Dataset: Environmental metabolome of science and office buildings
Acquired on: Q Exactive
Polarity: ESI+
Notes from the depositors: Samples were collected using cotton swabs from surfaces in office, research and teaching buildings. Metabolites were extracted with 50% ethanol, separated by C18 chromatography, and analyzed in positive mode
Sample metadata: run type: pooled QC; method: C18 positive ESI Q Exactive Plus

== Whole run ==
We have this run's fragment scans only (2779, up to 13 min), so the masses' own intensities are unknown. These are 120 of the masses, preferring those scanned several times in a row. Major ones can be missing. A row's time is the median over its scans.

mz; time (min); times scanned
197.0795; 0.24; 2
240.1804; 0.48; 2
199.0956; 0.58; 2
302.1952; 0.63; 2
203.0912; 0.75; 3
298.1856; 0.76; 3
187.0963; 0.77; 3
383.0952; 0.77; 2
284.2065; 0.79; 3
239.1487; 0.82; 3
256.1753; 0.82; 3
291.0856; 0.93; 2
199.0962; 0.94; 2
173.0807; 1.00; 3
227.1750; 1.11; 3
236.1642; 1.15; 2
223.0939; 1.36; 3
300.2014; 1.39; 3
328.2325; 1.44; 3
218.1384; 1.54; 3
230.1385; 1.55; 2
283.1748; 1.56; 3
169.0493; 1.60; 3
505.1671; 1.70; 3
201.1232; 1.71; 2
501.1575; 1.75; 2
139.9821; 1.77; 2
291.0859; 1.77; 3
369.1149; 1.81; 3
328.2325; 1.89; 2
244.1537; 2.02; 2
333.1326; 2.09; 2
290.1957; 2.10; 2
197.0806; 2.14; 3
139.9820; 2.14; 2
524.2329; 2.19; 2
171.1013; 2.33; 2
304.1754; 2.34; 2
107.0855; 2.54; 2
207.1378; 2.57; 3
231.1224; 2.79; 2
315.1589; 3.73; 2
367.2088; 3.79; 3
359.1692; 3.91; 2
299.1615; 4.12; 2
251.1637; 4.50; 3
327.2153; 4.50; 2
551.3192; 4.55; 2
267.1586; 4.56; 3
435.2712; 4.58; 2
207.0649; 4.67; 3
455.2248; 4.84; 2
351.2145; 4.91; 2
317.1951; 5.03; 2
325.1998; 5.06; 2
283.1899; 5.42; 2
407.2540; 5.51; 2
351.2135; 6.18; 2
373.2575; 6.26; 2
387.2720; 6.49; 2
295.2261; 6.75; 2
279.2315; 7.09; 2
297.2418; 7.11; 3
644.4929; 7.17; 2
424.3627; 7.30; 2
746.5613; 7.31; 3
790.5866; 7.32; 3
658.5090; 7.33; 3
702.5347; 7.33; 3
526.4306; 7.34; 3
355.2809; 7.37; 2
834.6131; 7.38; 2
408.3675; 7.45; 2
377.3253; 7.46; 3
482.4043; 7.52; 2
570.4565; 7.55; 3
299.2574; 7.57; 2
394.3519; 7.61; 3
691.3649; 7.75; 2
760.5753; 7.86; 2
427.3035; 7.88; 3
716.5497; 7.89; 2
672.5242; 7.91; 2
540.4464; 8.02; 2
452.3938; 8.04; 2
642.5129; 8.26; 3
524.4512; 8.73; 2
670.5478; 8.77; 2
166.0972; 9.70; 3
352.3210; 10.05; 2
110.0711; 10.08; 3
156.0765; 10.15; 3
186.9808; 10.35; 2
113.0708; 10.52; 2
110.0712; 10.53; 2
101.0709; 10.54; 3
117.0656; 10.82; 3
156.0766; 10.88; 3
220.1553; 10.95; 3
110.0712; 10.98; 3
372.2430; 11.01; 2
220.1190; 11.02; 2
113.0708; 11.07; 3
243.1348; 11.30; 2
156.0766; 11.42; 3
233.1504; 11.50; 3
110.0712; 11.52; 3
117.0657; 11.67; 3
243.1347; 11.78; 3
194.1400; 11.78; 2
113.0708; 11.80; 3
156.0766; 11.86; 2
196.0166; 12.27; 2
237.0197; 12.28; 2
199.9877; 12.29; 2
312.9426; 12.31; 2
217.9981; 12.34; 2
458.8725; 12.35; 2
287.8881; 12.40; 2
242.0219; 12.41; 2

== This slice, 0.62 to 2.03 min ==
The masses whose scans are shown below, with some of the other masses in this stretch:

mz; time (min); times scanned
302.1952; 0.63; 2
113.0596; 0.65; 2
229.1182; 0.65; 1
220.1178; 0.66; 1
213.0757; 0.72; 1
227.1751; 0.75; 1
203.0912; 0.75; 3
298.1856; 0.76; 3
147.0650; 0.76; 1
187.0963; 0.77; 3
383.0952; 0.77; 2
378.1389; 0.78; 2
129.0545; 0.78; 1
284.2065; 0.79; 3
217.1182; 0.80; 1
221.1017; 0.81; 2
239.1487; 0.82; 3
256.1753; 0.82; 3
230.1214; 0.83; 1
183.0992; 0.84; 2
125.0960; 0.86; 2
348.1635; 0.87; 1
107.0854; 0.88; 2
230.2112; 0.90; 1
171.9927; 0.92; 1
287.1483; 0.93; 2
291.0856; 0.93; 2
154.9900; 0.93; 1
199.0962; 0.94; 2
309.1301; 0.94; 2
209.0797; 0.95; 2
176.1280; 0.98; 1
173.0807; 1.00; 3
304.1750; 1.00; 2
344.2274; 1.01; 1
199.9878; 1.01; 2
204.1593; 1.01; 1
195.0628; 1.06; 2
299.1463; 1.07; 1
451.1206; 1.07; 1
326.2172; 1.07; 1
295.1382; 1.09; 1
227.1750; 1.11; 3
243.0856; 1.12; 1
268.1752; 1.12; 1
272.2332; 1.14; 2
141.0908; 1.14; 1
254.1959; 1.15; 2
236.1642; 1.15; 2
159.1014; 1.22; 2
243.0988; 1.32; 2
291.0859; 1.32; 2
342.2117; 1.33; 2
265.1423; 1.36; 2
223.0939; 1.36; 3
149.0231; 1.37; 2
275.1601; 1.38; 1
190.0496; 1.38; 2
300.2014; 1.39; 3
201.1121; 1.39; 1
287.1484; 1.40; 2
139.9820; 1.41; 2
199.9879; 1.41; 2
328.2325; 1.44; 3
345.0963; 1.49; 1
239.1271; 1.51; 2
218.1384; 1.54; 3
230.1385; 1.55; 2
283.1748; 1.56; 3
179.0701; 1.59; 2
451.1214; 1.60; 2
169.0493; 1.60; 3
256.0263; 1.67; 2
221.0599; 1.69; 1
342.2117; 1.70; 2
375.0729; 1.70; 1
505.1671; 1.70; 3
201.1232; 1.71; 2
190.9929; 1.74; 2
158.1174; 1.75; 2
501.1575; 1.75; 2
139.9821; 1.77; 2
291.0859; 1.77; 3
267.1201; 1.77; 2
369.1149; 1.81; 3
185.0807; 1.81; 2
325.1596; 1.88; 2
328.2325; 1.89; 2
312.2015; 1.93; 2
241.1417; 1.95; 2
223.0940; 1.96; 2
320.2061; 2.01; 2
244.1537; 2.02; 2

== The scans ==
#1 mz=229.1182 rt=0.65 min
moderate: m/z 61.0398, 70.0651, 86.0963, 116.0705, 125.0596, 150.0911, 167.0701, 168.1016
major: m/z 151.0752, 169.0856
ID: Best ion formula, uncertain: C10H17N2O4+.
Annotated peaks: 169.0856 = C9H13O3+ (loss of CH4N2O) | 168.1016 = C9H14NO2+ (loss of CH3NO2) | 167.0701 = C9H11O3+ (loss of CH6N2O) | 151.0752 = C9H11O2+ (loss of CH6N2O2) | 150.0911 = C9H12NO+ (loss of CH5NO3) | 125.0596 = C7H9O2+ | 116.0705 = C5H10NO2+ | 86.0963 = C5H12N+ | 70.0651 = C4H8N+

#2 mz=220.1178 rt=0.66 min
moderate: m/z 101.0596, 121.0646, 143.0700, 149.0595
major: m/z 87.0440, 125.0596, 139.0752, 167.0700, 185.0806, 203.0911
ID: Likely formula C9H14O5 ([M+NH4]+, ion C9H18NO5+).
Annotated peaks: 203.0911 = C9H15O5+ (loss of NH3) | 185.0806 = C9H13O4+ (loss of H2O + NH3) | 167.0700 = C9H11O3+ (loss of 2 H2O + NH3) | 149.0595 = C9H9O2+ | 143.0700 = C7H11O3+ (loss of C2H7NO2) | 139.0752 = C8H11O2+ | 125.0596 = C7H9O2+ | 121.0646 = C8H9O+ | 101.0596 = C5H9O2+ | 87.0440 = C4H7O2+

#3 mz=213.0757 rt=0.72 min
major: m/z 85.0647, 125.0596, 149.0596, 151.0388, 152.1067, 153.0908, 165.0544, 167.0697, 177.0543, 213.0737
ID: Likely formula C10H12O5 ([M+H]+, ion C10H13O5+).
Annotated peaks: 213.0737 = C10H13O5+ (precursor) | 177.0543 = C10H9O3+ (loss of 2 H2O) | 167.0697 = C9H11O3+ (loss of CH2O2) | 165.0544 = C9H9O3+ (loss of CH4O2) | 151.0388 = C8H7O3+ (loss of C2H6O2) | 149.0596 = C9H9O2+ (loss of CH2O2 + H2O) | 125.0596 = C7H9O2+ (loss of C3H4O3) | 85.0647 = C5H9O+

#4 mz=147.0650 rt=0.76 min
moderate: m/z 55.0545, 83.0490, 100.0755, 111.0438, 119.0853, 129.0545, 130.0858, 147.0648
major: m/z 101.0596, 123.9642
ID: Composition C6H11O4+; not identified further.

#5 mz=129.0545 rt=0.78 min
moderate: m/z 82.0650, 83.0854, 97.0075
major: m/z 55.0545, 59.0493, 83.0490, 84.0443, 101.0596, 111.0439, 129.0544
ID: Composition C6H9O3+; not identified further. Class: Lactones.
Annotated peaks: 129.0544 = C6H9O3+ (precursor) | 111.0439 = C6H7O2+ (loss of H2O) | 101.0596 = C5H9O2+ (loss of CO) | 83.0490 = C5H7O+ (loss of CH2O2) | 59.0493 = C3H7O+ (loss of C3H2O2) | 55.0545 = C4H7+ (loss of C2H2O3)

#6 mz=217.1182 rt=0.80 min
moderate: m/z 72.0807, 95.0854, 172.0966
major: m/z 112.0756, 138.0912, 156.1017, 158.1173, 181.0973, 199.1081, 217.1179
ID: Likely formula C9H16N2O4 ([M+H]+, ion C9H17N2O4+).
Annotated peaks: 217.1179 = C9H17N2O4+ (precursor) | 199.1081 = C9H15N2O3+ (loss of H2O) | 181.0973 = C9H13N2O2+ (loss of 2 H2O) | 172.0966 = C8H14NO3+ (loss of CH3NO) | 158.1173 = C8H16NO2+ (loss of CHNO2) | 156.1017 = C8H14NO2+ (loss of CH3NO2) | 138.0912 = C8H12NO+ (loss of CH5NO3) | 112.0756 = C6H10NO+ | 95.0854 = C7H11+ | 72.0807 = C4H10N+

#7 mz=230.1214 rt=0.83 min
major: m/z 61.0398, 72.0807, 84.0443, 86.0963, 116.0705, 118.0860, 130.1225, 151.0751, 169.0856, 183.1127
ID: Likely formula C10H16N2O4 ([M+H]+, ion C10H17N2O4+). Class: Carboxylic acids and derivatives. What was isolated is the M+1 isotope of that ion.

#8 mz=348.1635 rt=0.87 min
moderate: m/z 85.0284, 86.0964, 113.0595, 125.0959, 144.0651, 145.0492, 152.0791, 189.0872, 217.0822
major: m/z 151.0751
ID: Composition C15H26NO8+; not identified further. Class: Organooxygen compounds.
Annotated peaks: 151.0751 = C9H11O2+ | 145.0492 = C6H9O4+ | 125.0959 = C8H13O+ | 113.0595 = C6H9O2+ | 85.0284 = C4H5O2+

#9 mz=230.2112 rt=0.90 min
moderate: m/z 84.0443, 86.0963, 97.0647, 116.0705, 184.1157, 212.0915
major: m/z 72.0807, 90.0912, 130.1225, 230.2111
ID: Best ion formula, uncertain: C13H28NO2+.
Annotated peaks: 230.2111 = C13H28NO2+ (precursor) | 130.1225 = C7H16NO+ | 116.0705 = C5H10NO2+ | 97.0647 = C6H9O+ | 90.0912 = C4H12NO+ | 86.0963 = C5H12N+ | 84.0443 = C4H6NO+ | 72.0807 = C4H10N+

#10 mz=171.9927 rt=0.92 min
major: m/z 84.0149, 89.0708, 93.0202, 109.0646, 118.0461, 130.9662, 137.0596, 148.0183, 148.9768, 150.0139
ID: Reads as iron adduct ion (FeC4H8N2O2+). This scan alone may not settle the call.

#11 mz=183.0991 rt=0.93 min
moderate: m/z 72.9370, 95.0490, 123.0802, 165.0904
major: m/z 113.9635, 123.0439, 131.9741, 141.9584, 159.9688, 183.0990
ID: By mass alone: 123.0439 C7H7O2+. No confident formula. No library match.

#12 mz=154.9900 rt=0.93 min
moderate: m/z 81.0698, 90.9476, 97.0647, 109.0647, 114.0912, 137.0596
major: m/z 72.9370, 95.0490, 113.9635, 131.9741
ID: Reads as iron adduct ion (FeC4H7N2O+).

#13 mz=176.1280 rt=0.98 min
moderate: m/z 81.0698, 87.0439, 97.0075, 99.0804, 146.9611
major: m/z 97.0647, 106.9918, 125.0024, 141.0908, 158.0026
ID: Likely formula C8H14O3 ([M+NH4]+, ion C8H18NO3+).
Annotated peaks: 141.0908 = C8H13O2+ (loss of H2O + NH3) | 99.0804 = C6H11O+ (loss of C2H7NO2) | 97.0647 = C6H9O+ | 87.0439 = C4H7O2+ (loss of C4H11NO) | 81.0698 = C6H9+
Ranked candidates for C8H14O3 [M+NH4]+: 5-ethyl-5-[(1R)-1-hydroxyethyl]oxolan-2-one, CCC1(C(C)O)CCC(=O)O1 5% | 4-ethyl-5-oxohexanoic acid, CCC(CCC(=O)O)C(C)=O 5% | 6-(1-hydroxyethyl)-5-methyloxan-2-one, CC(O)C1OC(=O)CCC1C 4% | other 86%

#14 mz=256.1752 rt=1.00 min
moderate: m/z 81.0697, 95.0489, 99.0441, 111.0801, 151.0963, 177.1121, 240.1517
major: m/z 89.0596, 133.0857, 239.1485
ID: [M+NH4]+ of C10H22O6; best candidate, uncertain: pentaethylene glycol, OCCOCCOCCOCCOCCO.
Annotated peaks: 239.1485 = C10H23O6+ (loss of NH3) | 177.1121 = C8H17O4+ | 151.0963 = C6H15O4+ | 133.0857 = C6H13O3+ | 111.0801 = C7H11O+ | 99.0441 = C5H7O2+ | 95.0489 = C6H7O+ | 89.0596 = C4H9O2+ | 81.0697 = C6H9+
Ranked candidates for C10H22O6 [M+NH4]+: pentaethylene glycol, OCCOCCOCCOCCOCCO 62% | other 38%

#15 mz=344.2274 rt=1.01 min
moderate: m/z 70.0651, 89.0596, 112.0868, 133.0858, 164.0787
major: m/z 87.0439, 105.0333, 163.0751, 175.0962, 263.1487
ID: Likely heptaethylene glycol, OCCOCCOCCOCCOCCOCCOCCO (C14H30O8, [M+NH4]+).
Annotated peaks: 263.1487 = C12H23O6+ | 175.0962 = C8H15O4+ | 163.0751 = C10H11O2+ | 133.0858 = C6H13O3+ (*CCOCCOCCO) | 105.0333 = C7H5O+ | 89.0596 = C4H9O2+ (*CCOCCO) | 87.0439 = C4H7O2+
Ranked candidates for C14H30O8 [M+NH4]+: heptaethylene glycol, OCCOCCOCCOCCOCCOCCOCCO 75% | other 25%

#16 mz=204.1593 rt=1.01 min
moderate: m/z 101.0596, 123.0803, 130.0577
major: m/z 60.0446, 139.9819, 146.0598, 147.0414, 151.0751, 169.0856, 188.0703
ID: Best ion formula, uncertain: C10H22NO3+. This scan alone may not settle the call. Much of the strong signal is not assigned to this ion.

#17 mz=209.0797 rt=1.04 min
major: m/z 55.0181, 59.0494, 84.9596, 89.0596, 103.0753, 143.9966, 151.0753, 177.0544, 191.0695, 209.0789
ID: Neutral losses: H2O to 191.0695, CH4O to 177.0544. By mass alone: 151.0753 C9H11O2+, 103.0753 C5H11O2+, 89.0596 C4H9O2+, 59.0494 C3H7O+, 55.0181 C3H3O+. Possible markers: 89.0596 (polyethylene glycol unit). No confident formula. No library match.

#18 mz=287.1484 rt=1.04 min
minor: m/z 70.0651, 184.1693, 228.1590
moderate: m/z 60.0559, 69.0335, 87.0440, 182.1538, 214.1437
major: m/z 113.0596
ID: [M+H]+ of C14H22O6; best candidate, uncertain: C=C(C)C(=O)OCCOCCOCCOC(=O)C(=C)C.
Annotated peaks: 113.0596 = C6H9O2+ | 87.0440 = C4H7O2+ | 69.0335 = C4H5O+
Ranked candidates for C14H22O6 [M+H]+: C=C(C)C(=O)OCCOCCOCCOC(=O)C(=C)C 52% | other 48%

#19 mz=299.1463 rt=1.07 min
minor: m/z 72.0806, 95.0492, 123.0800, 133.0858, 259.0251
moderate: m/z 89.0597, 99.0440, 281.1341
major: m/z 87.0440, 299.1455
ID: Likely formula C13H24O6 ([M+Na]+, ion C13H24NaO6+). This scan alone may not settle the call.
Annotated peaks: 299.1455 = C13H24NaO6+ (precursor) | 133.0858 = C6H13O3+ | 123.0800 = C8H11O+ | 99.0440 = C5H7O2+ | 95.0492 = C6H7O+ | 89.0597 = C4H9O2+ | 87.0440 = C4H7O2+

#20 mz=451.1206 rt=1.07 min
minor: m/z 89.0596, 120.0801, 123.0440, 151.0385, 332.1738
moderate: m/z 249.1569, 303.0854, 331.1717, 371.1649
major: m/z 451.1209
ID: Neutral losses: SO3 to 371.1649. By mass alone: 123.0440 C7H7O2+, 120.0801 C8H10N+, 89.0596 C4H9O2+. No confident formula. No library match.

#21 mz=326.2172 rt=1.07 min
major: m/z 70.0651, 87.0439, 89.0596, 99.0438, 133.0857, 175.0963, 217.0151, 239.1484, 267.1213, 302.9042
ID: Composition C14H32NO7+; not identified further. This scan alone may not settle the call.
Annotated peaks: 239.1484 = C10H23O6+ (loss of C4H9NO) | 175.0963 = C8H15O4+ | 133.0857 = C6H13O3+ | 99.0438 = C5H7O2+ | 89.0596 = C4H9O2+ | 87.0439 = C4H7O2+

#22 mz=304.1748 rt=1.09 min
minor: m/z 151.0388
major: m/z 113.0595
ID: Elutes with scan 18, and the two masses fit one molecule, C14H22O6, as [M+H]+ there and [M+NH4]+ here. Likely C=C(C)C(=O)OCCOCCOCCOC(=O)C(=C)C (C14H22O6, [M+NH4]+). Class: Carboxylic acids and derivatives.
Annotated peaks: 151.0388 = C8H7O3+ | 113.0595 = C6H9O2+ (*CCOC(=O)C(=C)C)
Ranked candidates for C14H22O6 [M+NH4]+: C=C(C)C(=O)OCCOCCOCCOC(=O)C(=C)C 73% | other 27%

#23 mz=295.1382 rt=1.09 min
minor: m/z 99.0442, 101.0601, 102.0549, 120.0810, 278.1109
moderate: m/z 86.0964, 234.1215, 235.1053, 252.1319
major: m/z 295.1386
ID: Neutral losses: NH3 to 278.1109, HNCO to 252.1319. By mass alone: 102.0549 C4H8NO2+, 101.0601 C5H9O2+, 99.0442 C5H7O2+, 86.0964 C5H12N+. Possible markers: 86.0964 (leucine or isoleucine immonium). No confident formula. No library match.

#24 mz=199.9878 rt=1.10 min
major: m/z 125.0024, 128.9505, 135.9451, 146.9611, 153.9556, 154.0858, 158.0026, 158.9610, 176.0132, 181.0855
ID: Reads as iron adduct ion (FeC5H8N2O3+).

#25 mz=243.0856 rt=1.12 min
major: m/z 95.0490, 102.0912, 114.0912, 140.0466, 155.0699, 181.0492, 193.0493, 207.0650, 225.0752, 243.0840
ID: Neutral losses: H2O to 225.0752, 2 H2O to 207.0650. By mass alone: 155.0699 C8H11O3+, 95.0490 C6H7O+. No confident formula. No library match.

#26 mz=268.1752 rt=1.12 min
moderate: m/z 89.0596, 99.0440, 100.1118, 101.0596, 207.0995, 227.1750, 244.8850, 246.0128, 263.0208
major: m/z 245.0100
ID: Best ion formula, uncertain: C11H26NO6+. This scan alone may not settle the call.

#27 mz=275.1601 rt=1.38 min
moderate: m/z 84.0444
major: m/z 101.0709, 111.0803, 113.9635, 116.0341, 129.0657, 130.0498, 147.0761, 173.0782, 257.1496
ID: Likely formula C12H22N2O5 ([M+H]+, ion C12H23N2O5+). Class: Carboxylic acids and derivatives.
Annotated peaks: 257.1496 = C12H21N2O4+ (loss of H2O) | 147.0761 = C5H11N2O3+ | 130.0498 = C5H8NO3+ | 129.0657 = C5H9N2O2+ | 116.0341 = C4H6NO3+ | 111.0803 = C7H11O+ | 101.0709 = C4H9N2O+ | 84.0444 = C4H6NO+
Ranked candidates for C12H22N2O5 [M+H]+: N(2)-(3-hydroxy-3-methylhexanoyl)-glutamine, CCCC(C)(O)CC(=O)NC(CCC(N)=O)C(=O)O 10% | 5-amino-2-(3-hydroxyheptanoylamino)-5-oxopentanoic acid, CCCCC(O)CC(=O)NC(CCC(N)=O)C(=O)O (in silico) 3% | other 87%

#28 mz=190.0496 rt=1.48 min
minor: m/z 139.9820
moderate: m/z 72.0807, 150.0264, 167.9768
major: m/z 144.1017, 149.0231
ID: Composition C10H8NO3+; not identified further. Another ion of the same compound would help confirm this.
Annotated peaks: 149.0231 = C8H5O3+ (loss of C2H3N)

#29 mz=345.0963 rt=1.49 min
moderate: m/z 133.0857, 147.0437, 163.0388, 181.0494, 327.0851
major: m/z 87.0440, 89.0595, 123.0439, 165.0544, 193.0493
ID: Composition C18H17O7+; not identified further.
Annotated peaks: 327.0851 = C18H15O6+ (loss of H2O) | 193.0493 = C10H9O4+ | 181.0494 = C9H9O4+ | 165.0544 = C9H9O3+ | 163.0388 = C9H7O3+ | 147.0437 = C9H7O2+ | 123.0439 = C7H7O2+ | 89.0595 = C4H9O2+ | 87.0440 = C4H7O2+

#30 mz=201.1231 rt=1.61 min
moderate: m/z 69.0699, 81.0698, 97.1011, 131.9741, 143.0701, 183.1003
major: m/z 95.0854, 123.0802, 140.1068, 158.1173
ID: Composition C9H17N2O3+; not identified further.
Annotated peaks: 158.1173 = C8H16NO2+ (loss of HNCO) | 143.0701 = C7H11O3+ (loss of C2H6N2) | 140.1068 = C8H14NO+ (loss of CH3NO2) | 123.0802 = C8H11O+ (loss of CH6N2O2) | 97.1011 = C7H13+ | 95.0854 = C7H11+ | 81.0698 = C6H9+ | 69.0699 = C5H9+

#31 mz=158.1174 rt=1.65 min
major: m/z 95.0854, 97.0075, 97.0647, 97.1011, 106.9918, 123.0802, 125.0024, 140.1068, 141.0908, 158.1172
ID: Composition C8H16NO2+; not identified further.
Annotated peaks: 158.1172 = C8H16NO2+ (precursor) | 141.0908 = C8H13O2+ (loss of NH3) | 140.1068 = C8H14NO+ (loss of H2O) | 123.0802 = C8H11O+ (loss of H2O + NH3) | 97.1011 = C7H13+ (loss of CH3NO2) | 97.0647 = C6H9O+ (loss of C2H7NO) | 95.0854 = C7H11+ (loss of CH5NO2)

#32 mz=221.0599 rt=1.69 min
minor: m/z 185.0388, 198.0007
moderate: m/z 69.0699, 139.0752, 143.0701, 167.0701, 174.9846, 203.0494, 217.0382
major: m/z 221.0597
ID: Neutral losses: H2O to 203.0494, 2 H2O to 185.0388. By mass alone: 143.0701 C7H11O3+, 69.0699 C5H9+. No confident formula. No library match.

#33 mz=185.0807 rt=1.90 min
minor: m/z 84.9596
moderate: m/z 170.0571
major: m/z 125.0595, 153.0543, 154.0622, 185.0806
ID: C9H12O4, seen as [M+H]+. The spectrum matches 3,4,5-Trimethoxyphenol, COc1cc(O)cc(OC)c1OC (MSI level 2). A positional isomer or stereoisomer could give the same spectrum. Belongs to Phenols.
Annotated peaks: 185.0806 = C9H13O4+ (precursor) | 154.0622 = C8H10O3+• | 153.0543 = C8H9O3+ (loss of CH4O) | 125.0595 = C7H9O2+ (loss of C2H4O2)

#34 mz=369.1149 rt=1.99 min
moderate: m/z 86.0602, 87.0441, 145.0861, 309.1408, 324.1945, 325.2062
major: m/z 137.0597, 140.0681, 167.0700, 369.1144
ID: By mass alone: 145.0861 C7H13O3+, 137.0597 C8H9O2+, 87.0441 C4H7O2+, 86.0602 C4H8NO+. No confident formula. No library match.

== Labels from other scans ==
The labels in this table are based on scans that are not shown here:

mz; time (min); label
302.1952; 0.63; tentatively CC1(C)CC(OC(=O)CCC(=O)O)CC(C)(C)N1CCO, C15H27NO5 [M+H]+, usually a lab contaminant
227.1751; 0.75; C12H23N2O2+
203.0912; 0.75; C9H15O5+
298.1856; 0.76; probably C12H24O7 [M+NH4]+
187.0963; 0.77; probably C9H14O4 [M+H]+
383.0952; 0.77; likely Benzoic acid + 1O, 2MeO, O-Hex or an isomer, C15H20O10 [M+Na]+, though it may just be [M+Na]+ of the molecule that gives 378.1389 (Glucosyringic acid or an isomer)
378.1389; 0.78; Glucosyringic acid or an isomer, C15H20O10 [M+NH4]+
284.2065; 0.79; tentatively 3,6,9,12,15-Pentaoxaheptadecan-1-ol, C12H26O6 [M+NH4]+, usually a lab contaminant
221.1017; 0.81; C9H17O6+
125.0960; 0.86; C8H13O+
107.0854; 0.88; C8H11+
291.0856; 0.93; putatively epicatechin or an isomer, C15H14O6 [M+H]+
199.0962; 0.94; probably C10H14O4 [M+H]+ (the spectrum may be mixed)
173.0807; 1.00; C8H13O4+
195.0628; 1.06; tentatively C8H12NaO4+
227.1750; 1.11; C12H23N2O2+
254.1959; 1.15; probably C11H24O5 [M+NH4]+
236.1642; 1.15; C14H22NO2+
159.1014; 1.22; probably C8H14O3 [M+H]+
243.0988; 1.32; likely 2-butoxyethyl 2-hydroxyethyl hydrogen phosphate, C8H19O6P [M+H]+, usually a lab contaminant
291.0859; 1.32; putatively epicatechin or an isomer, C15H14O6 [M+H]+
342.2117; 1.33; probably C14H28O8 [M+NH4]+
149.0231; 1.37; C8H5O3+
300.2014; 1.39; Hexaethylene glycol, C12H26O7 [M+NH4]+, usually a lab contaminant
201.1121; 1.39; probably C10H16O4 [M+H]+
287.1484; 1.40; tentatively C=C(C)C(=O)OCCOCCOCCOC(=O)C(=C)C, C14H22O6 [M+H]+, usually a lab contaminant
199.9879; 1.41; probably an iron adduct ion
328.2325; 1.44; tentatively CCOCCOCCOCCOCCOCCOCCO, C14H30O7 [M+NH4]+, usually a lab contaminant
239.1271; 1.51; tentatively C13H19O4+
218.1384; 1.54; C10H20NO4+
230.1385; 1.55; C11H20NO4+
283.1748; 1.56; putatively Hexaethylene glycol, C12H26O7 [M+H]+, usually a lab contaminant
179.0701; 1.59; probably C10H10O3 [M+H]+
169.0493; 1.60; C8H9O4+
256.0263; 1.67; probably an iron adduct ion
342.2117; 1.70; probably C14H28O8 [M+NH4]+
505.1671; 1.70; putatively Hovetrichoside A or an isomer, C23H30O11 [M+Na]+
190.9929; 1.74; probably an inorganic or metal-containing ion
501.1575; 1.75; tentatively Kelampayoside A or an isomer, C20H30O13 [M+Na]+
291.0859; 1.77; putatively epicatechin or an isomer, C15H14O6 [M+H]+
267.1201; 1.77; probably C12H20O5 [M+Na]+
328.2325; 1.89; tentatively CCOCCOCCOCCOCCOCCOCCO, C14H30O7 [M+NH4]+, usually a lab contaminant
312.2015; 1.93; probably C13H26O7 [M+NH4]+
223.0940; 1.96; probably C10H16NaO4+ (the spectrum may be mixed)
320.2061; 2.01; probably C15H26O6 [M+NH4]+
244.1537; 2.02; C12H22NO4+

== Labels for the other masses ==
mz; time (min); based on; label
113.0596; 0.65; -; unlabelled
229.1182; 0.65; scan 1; tentatively C10H17N2O4+
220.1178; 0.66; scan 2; probably C9H14O5 [M+NH4]+
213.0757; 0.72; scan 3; probably C10H12O5 [M+H]+
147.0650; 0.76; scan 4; probably C6H11O4+
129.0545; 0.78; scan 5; C6H9O3+
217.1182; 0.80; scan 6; probably C9H16N2O4 [M+H]+
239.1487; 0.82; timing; probably [M+H]+ of the molecule that gives 256.1753 (tentatively pentaethylene glycol), usually a lab contaminant
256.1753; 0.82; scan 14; tentatively pentaethylene glycol, C10H22O6 [M+NH4]+, usually a lab contaminant
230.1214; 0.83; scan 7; perhaps an isotope peak of C10H17N2O4+
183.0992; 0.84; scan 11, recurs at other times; unlabelled (perhaps background, or a peak's tail)
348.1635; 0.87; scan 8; C15H26NO8+
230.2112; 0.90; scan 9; tentatively C13H28NO2+
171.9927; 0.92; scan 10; probably an iron adduct ion
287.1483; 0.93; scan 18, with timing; probably [M+H]+ of the molecule that gives 304.1750 (likely C=C(C)C(=O)OCCOCCOCCOC(=O)C(=C)C), usually a lab contaminant
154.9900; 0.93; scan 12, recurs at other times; probably an iron adduct ion (perhaps background, or a peak's tail)
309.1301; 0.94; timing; probably [M+Na]+ of the molecule that gives 304.1750 (likely C=C(C)C(=O)OCCOCCOCCOC(=O)C(=C)C), usually a lab contaminant
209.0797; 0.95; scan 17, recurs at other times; unlabelled (perhaps background, or a peak's tail)
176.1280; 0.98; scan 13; probably C8H14O3 [M+NH4]+
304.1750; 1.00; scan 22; likely C=C(C)C(=O)OCCOCCOCCOC(=O)C(=C)C, C14H22O6 [M+NH4]+, usually a lab contaminant
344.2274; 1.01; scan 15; likely heptaethylene glycol, C14H30O8 [M+NH4]+, usually a lab contaminant
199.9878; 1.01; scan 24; probably an iron adduct ion
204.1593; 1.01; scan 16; tentatively C10H22NO3+ (the spectrum may be mixed)
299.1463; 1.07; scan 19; probably C13H24O6 [M+Na]+
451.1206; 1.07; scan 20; unlabelled
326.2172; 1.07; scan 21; probably C14H32NO7+
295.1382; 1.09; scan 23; unlabelled
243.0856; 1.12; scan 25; unlabelled
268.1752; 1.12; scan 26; tentatively C11H26NO6+
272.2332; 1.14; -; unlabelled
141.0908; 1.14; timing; probably [M+H-H2O]+ of the molecule that gives 159.1014 (C8H14O3)
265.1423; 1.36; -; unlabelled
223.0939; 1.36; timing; probably [M+Na]+ of the molecule that gives 201.1121 (C10H16O4)
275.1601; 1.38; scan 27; probably C12H22N2O5 [M+H]+
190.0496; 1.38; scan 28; probably C10H8NO3+
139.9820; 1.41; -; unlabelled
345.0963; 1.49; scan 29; C18H17O7+
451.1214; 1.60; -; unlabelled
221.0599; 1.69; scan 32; unlabelled
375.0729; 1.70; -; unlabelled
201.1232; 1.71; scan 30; C9H17N2O3+
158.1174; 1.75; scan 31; C8H16NO2+
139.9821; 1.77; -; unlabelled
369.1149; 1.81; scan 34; unlabelled
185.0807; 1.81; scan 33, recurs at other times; putatively 3,4,5-Trimethoxyphenol, C9H12O4 [M+H]+ (perhaps background, or a peak's tail)
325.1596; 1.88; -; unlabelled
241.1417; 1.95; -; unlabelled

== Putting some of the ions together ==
- At 0.82 min, 2 masses probably come from one molecule, tentatively pentaethylene glycol (C10H22O6), usually a lab contaminant: 256.1753 [M+NH4]+ and 239.1487 [M+H]+.
- At 1.00 min, 3 masses probably come from one molecule, likely C=C(C)C(=O)OCCOCCOCCOC(=O)C(=C)C (C14H22O6), usually a lab contaminant: 304.1750 [M+NH4]+, 287.1483 [M+H]+ and 309.1301 [M+Na]+.
- At 1.22 min, 2 masses probably come from one molecule, C8H14O3: 159.1014 [M+H]+ and 141.0908 [M+H-H2O]+.
- At 1.39 min, 2 masses probably come from one molecule, C10H16O4: 201.1121 [M+H]+ and 223.0939 [M+Na]+.